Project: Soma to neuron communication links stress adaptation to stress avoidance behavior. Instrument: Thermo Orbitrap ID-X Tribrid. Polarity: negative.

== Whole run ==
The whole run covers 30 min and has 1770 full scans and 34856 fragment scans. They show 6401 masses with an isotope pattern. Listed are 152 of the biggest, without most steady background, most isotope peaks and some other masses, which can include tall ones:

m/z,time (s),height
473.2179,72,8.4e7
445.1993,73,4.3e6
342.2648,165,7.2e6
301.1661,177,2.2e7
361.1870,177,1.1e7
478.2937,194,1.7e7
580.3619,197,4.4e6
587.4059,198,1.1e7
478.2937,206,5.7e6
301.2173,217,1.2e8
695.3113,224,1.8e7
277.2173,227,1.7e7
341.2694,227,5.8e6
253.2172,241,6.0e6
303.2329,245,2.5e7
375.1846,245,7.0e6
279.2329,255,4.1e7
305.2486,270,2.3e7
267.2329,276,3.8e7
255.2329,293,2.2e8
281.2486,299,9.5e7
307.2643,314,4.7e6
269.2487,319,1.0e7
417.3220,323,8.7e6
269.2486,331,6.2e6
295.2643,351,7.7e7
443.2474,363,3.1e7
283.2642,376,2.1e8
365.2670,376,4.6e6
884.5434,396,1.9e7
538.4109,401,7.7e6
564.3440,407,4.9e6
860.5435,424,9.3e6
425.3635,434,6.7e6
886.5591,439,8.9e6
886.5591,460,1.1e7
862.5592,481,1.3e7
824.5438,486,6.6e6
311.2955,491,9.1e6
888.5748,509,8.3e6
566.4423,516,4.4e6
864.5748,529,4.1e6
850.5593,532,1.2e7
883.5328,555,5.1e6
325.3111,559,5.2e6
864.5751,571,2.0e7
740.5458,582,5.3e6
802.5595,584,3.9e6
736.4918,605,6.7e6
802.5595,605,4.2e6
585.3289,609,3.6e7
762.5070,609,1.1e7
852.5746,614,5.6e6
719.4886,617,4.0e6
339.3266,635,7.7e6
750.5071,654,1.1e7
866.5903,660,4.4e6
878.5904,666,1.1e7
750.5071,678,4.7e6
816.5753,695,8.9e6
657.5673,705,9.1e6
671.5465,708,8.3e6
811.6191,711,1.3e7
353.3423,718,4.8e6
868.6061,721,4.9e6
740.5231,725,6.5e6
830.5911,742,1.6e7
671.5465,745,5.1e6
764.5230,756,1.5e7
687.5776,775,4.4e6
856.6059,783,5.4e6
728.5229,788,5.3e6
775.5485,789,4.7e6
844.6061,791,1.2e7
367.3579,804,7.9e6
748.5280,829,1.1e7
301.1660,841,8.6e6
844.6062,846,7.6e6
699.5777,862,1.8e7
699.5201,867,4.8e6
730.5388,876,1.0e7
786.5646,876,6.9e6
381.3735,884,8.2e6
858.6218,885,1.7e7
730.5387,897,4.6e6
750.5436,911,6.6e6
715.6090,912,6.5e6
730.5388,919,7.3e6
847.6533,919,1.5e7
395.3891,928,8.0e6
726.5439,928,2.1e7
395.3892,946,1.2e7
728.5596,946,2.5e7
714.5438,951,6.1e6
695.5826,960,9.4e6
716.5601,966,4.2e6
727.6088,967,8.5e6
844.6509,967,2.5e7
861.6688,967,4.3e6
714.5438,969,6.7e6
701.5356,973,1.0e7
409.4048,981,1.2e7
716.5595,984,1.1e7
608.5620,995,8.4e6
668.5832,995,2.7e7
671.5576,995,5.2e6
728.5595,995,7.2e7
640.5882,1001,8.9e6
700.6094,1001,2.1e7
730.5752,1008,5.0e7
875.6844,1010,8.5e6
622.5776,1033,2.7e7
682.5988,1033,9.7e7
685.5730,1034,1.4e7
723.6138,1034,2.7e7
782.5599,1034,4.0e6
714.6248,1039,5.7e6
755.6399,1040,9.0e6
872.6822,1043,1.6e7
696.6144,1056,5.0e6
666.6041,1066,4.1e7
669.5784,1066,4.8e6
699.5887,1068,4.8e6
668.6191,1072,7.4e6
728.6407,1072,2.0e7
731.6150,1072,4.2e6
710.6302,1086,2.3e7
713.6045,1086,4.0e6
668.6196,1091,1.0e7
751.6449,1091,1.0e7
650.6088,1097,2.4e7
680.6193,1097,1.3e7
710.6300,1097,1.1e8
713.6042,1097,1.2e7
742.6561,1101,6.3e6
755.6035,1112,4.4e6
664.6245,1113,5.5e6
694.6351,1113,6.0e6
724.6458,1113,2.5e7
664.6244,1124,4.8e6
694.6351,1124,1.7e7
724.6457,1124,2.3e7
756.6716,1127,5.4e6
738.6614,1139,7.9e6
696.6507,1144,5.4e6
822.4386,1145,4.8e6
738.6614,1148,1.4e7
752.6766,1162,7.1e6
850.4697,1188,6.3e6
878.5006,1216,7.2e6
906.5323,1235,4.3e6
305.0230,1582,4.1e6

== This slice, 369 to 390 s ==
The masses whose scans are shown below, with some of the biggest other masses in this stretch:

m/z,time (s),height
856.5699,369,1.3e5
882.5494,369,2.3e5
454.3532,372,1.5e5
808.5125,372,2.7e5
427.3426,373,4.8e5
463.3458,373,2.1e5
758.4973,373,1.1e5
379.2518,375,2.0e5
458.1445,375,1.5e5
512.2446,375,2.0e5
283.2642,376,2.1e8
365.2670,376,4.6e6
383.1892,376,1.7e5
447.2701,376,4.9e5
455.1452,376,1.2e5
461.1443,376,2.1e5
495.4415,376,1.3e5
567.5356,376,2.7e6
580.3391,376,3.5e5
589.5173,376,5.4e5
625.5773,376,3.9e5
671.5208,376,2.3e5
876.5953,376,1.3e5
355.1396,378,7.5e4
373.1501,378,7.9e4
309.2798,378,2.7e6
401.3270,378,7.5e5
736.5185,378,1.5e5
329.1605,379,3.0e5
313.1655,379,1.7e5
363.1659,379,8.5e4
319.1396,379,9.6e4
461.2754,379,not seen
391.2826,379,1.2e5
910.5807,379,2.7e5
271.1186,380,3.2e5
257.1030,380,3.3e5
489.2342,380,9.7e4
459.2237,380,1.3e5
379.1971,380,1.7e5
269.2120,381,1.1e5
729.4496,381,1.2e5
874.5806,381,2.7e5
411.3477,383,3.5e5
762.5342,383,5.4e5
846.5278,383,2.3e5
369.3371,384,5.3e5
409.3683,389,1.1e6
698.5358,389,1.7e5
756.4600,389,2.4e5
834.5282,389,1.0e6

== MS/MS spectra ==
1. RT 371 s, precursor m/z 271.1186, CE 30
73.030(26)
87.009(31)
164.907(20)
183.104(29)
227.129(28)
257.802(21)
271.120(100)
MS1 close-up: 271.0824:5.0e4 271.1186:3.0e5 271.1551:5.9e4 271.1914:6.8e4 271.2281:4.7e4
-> Composition C13H19O6-; not identified further. Confidence 0.97.
Peaks:
m/z 271.120 C13H19O6- (precursor)
m/z 227.129 C12H19O4-
m/z 87.009 C3H3O3-
m/z 73.030 C3H5O2-

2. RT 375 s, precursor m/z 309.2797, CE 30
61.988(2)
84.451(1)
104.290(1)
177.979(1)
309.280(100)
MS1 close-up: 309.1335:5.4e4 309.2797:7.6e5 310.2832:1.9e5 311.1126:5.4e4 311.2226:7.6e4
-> Best ion formula, uncertain: C20H37O2-. This scan alone may not settle the call.

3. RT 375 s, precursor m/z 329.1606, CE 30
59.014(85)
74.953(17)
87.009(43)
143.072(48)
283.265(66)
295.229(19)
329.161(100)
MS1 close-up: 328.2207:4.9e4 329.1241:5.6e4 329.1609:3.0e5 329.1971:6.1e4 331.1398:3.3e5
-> Best ion formula, uncertain: C16H25O7-. This scan alone may not settle the call. Confidence 0.88.
Peaks:
m/z 329.161 C16H25O7- (precursor)
m/z 143.072 C7H11O3-
m/z 87.009 C3H3O3-
m/z 59.014 C2H3O2-

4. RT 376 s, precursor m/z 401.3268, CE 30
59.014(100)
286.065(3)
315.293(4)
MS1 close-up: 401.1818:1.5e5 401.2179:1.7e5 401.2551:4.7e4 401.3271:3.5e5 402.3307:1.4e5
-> Best ion formula, uncertain: C23H45O5-. Confidence 0.85. The spectrum may be mixed.
Peaks:
m/z 59.014 C2H3O2-

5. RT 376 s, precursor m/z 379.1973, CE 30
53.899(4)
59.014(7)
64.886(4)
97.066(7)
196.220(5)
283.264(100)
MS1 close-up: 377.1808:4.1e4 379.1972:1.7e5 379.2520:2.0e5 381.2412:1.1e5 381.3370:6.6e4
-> Best ion formula, uncertain: C17H31O9-. Another ion of the same compound would help confirm this. Much of the strong signal is not assigned to this ion. The spectrum may be mixed.

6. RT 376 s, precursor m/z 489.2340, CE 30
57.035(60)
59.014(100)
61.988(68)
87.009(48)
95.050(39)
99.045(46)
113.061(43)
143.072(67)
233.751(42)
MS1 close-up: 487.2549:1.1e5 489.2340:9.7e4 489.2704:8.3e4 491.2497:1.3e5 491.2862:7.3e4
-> Best ion formula, uncertain: C23H37O11-. Confidence 0.65.
Peaks:
m/z 143.072 C7H11O3-
m/z 113.061 C6H9O2-
m/z 99.045 C5H7O2-
m/z 95.050 C6H7O-
m/z 87.009 C3H3O3-
m/z 59.014 C2H3O2-
m/z 57.035 C3H5O-

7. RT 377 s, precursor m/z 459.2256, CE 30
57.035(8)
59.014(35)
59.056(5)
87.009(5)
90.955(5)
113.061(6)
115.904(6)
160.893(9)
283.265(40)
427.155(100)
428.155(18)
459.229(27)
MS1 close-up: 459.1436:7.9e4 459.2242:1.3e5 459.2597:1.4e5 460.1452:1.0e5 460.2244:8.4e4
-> Unassigned. The spectrum may be mixed.

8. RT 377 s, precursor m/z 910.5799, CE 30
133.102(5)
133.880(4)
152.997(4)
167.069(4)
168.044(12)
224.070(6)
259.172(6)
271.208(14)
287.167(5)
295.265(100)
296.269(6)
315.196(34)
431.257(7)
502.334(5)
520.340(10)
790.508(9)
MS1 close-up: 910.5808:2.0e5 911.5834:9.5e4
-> Likely formula C48H84NO10P ([M+HCOO]-, ion C49H85NO12P-). Confidence 0.74. Class: Glycerophospholipids.
Peaks:
m/z 520.340 C26H51NO7P-
m/z 431.257 C22H40O6P-
m/z 315.196 C20H27O3-
m/z 295.265 C19H35O2-
m/z 271.208 C19H27O-
m/z 224.070 C7H15NO5P-
m/z 168.044 C4H11NO4P-
m/z 152.997 C3H6O5P-
m/z 133.102 C10H13-
Ranked candidates for C48H84NO10P [M+HCOO]-:
CCCCCCCCC=CCCCCCCCCCC(=O)OCC(COP(=O)([O-])OCC[N+](C)(C)C)OC(=O)CCCC=CCC1C=CC(=O)C1C=CC(O)CCCCC, p=18%
CCCCCCCCC=CCCCCCCCCCC(=O)OC(COC(=O)CCCC=CCC1C=CC(=O)C1C=CC(O)CCCCC)COP(=O)([O-])OCC[N+](C)(C)C, p=11%
none of these, p=71%

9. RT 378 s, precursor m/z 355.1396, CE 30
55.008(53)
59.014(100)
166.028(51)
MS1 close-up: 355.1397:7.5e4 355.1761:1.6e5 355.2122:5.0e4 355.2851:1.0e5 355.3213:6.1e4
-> Best ion formula, uncertain: C17H23O8-. The spectrum may be mixed.

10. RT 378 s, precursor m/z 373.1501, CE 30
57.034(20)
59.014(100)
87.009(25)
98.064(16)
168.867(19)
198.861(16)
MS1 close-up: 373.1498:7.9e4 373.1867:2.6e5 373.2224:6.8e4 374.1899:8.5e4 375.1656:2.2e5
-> Composition C17H25O9-; not identified further. This scan alone may not settle the call. Confidence 0.90. The spectrum may be mixed.
Peaks:
m/z 87.009 C3H3O3-
m/z 59.014 C2H3O2-
m/z 57.034 C3H5O-

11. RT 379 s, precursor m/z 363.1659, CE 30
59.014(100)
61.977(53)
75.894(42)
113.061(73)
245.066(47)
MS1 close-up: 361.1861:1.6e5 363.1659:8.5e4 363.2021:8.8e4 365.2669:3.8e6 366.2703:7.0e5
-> Best ion formula, uncertain: C16H27O9-. Confidence 0.82. The spectrum may be mixed.
Peaks:
m/z 245.066 C10H13O7-
m/z 113.061 C6H9O2-
m/z 59.014 C2H3O2-

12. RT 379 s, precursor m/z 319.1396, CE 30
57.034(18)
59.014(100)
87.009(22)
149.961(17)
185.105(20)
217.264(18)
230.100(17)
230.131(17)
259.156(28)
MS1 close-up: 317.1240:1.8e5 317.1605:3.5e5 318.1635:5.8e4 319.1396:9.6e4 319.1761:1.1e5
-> Composition C14H23O8-; not identified further. Confidence 0.97.
Peaks:
m/z 87.009 C3H3O3-
m/z 59.014 C2H3O2-
m/z 57.034 C3H5O-

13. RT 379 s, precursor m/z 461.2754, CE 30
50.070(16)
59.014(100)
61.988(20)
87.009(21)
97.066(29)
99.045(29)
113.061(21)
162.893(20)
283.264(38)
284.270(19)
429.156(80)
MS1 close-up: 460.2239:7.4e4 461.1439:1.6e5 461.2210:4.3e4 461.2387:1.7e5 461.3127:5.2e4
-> No annotation.

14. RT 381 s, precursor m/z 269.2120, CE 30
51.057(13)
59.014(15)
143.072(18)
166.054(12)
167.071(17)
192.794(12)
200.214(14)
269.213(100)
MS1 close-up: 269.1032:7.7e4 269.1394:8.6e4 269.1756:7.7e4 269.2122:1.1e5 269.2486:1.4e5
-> Best ion formula, uncertain: C16H29O3-. This scan alone may not settle the call. The spectrum may be mixed.

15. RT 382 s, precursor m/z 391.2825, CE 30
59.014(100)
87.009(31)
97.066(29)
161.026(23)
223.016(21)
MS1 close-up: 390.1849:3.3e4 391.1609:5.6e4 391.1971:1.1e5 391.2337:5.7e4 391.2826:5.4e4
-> Composition C22H40NaO4-; not identified further. Another ion of the same compound would help confirm this. Confidence 0.96.
Peaks:
m/z 97.066 C6H9O-
m/z 87.009 C3H3O3-
m/z 59.014 C2H3O2-

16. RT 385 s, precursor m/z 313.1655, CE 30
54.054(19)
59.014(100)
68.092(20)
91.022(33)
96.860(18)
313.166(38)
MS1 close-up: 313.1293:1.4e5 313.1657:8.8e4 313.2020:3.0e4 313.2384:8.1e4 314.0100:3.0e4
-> Best ion formula, uncertain: C16H25O6-. Confidence 0.64. The spectrum may be mixed.
Peaks:
m/z 313.166 C16H25O6- (precursor)
m/z 59.014 C2H3O2-

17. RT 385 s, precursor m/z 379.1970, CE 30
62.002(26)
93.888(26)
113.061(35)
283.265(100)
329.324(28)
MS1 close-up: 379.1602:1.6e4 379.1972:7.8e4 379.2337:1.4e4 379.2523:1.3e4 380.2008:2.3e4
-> Best ion formula, uncertain: C17H31O9-. This scan alone may not settle the call. Much of the strong signal is not assigned to this ion.

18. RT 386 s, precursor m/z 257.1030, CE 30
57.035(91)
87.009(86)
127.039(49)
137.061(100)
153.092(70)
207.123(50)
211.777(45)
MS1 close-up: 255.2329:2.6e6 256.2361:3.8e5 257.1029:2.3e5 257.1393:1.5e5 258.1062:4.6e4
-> Likely formula C12H18O6 ([M-H]-, ion C12H17O6-). This scan alone may not settle the call. Confidence 0.84. The spectrum may be mixed.
Peaks:
m/z 153.092 C9H13O2-
m/z 137.061 C8H9O2-
m/z 127.039 C6H7O3-
m/z 87.009 C3H3O3-
m/z 57.035 C3H5O-

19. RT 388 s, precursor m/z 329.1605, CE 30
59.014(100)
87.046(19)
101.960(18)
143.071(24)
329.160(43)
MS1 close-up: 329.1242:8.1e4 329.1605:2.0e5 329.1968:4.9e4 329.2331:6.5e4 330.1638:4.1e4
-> Best ion formula, uncertain: C16H25O7-. Confidence 0.75. The spectrum may be mixed.
Peaks:
m/z 329.160 C16H25O7- (precursor)
m/z 143.071 C7H11O3-
m/z 87.046 C4H7O2-
m/z 59.014 C2H3O2-

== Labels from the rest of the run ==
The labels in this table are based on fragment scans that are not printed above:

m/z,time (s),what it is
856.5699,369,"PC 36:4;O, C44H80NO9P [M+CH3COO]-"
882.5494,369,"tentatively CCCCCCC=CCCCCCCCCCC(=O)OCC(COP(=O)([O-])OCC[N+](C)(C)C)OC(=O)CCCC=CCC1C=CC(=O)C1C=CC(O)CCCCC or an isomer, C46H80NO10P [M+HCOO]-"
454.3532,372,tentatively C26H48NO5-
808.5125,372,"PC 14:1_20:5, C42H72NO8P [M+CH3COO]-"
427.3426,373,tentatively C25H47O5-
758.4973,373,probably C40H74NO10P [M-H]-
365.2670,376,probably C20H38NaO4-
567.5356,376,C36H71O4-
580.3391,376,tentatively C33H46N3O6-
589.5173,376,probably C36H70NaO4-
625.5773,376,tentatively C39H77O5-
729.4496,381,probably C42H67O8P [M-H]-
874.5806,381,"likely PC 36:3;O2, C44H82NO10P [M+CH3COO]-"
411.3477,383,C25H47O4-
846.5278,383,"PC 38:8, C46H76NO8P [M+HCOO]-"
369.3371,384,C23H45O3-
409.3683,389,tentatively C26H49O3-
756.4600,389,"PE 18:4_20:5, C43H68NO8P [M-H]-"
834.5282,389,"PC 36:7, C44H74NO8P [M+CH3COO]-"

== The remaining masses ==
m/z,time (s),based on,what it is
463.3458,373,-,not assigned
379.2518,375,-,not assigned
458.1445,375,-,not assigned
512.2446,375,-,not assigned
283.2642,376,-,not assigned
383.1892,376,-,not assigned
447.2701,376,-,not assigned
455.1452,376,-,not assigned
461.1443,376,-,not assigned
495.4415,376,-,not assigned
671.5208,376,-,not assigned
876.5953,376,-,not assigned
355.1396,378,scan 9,tentatively C17H23O8- (the spectrum may be mixed)
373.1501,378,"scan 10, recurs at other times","probably C17H25O9- (the spectrum may be mixed) (perhaps background, or a peak's tail)"
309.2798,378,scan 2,tentatively C20H37O2-
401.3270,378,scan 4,tentatively C23H45O5- (the spectrum may be mixed)
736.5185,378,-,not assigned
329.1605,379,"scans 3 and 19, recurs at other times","tentatively C16H25O7- (perhaps background, or a peak's tail)"
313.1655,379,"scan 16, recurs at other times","tentatively C16H25O6- (the spectrum may be mixed) (perhaps background, or a peak's tail)"
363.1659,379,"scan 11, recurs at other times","tentatively C16H27O9- (the spectrum may be mixed) (perhaps background, or a peak's tail)"
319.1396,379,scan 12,C14H23O8-
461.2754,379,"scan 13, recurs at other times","not assigned (perhaps background, or a peak's tail)"
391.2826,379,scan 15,probably C22H40NaO4-
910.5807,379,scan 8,probably C48H84NO10P [M+HCOO]-
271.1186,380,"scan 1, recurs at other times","C13H19O6- (perhaps background, or a peak's tail)"
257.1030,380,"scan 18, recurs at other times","probably C12H18O6 [M-H]- (the spectrum may be mixed) (perhaps background, or a peak's tail)"
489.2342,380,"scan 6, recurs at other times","tentatively C23H37O11- (perhaps background, or a peak's tail)"
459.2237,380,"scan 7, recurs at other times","not assigned (perhaps background, or a peak's tail)"
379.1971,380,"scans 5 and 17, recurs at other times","tentatively C17H31O9- (the spectrum may be mixed) (perhaps background, or a peak's tail)"
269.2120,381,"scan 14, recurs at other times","tentatively C16H29O3- (the spectrum may be mixed) (perhaps background, or a peak's tail)"
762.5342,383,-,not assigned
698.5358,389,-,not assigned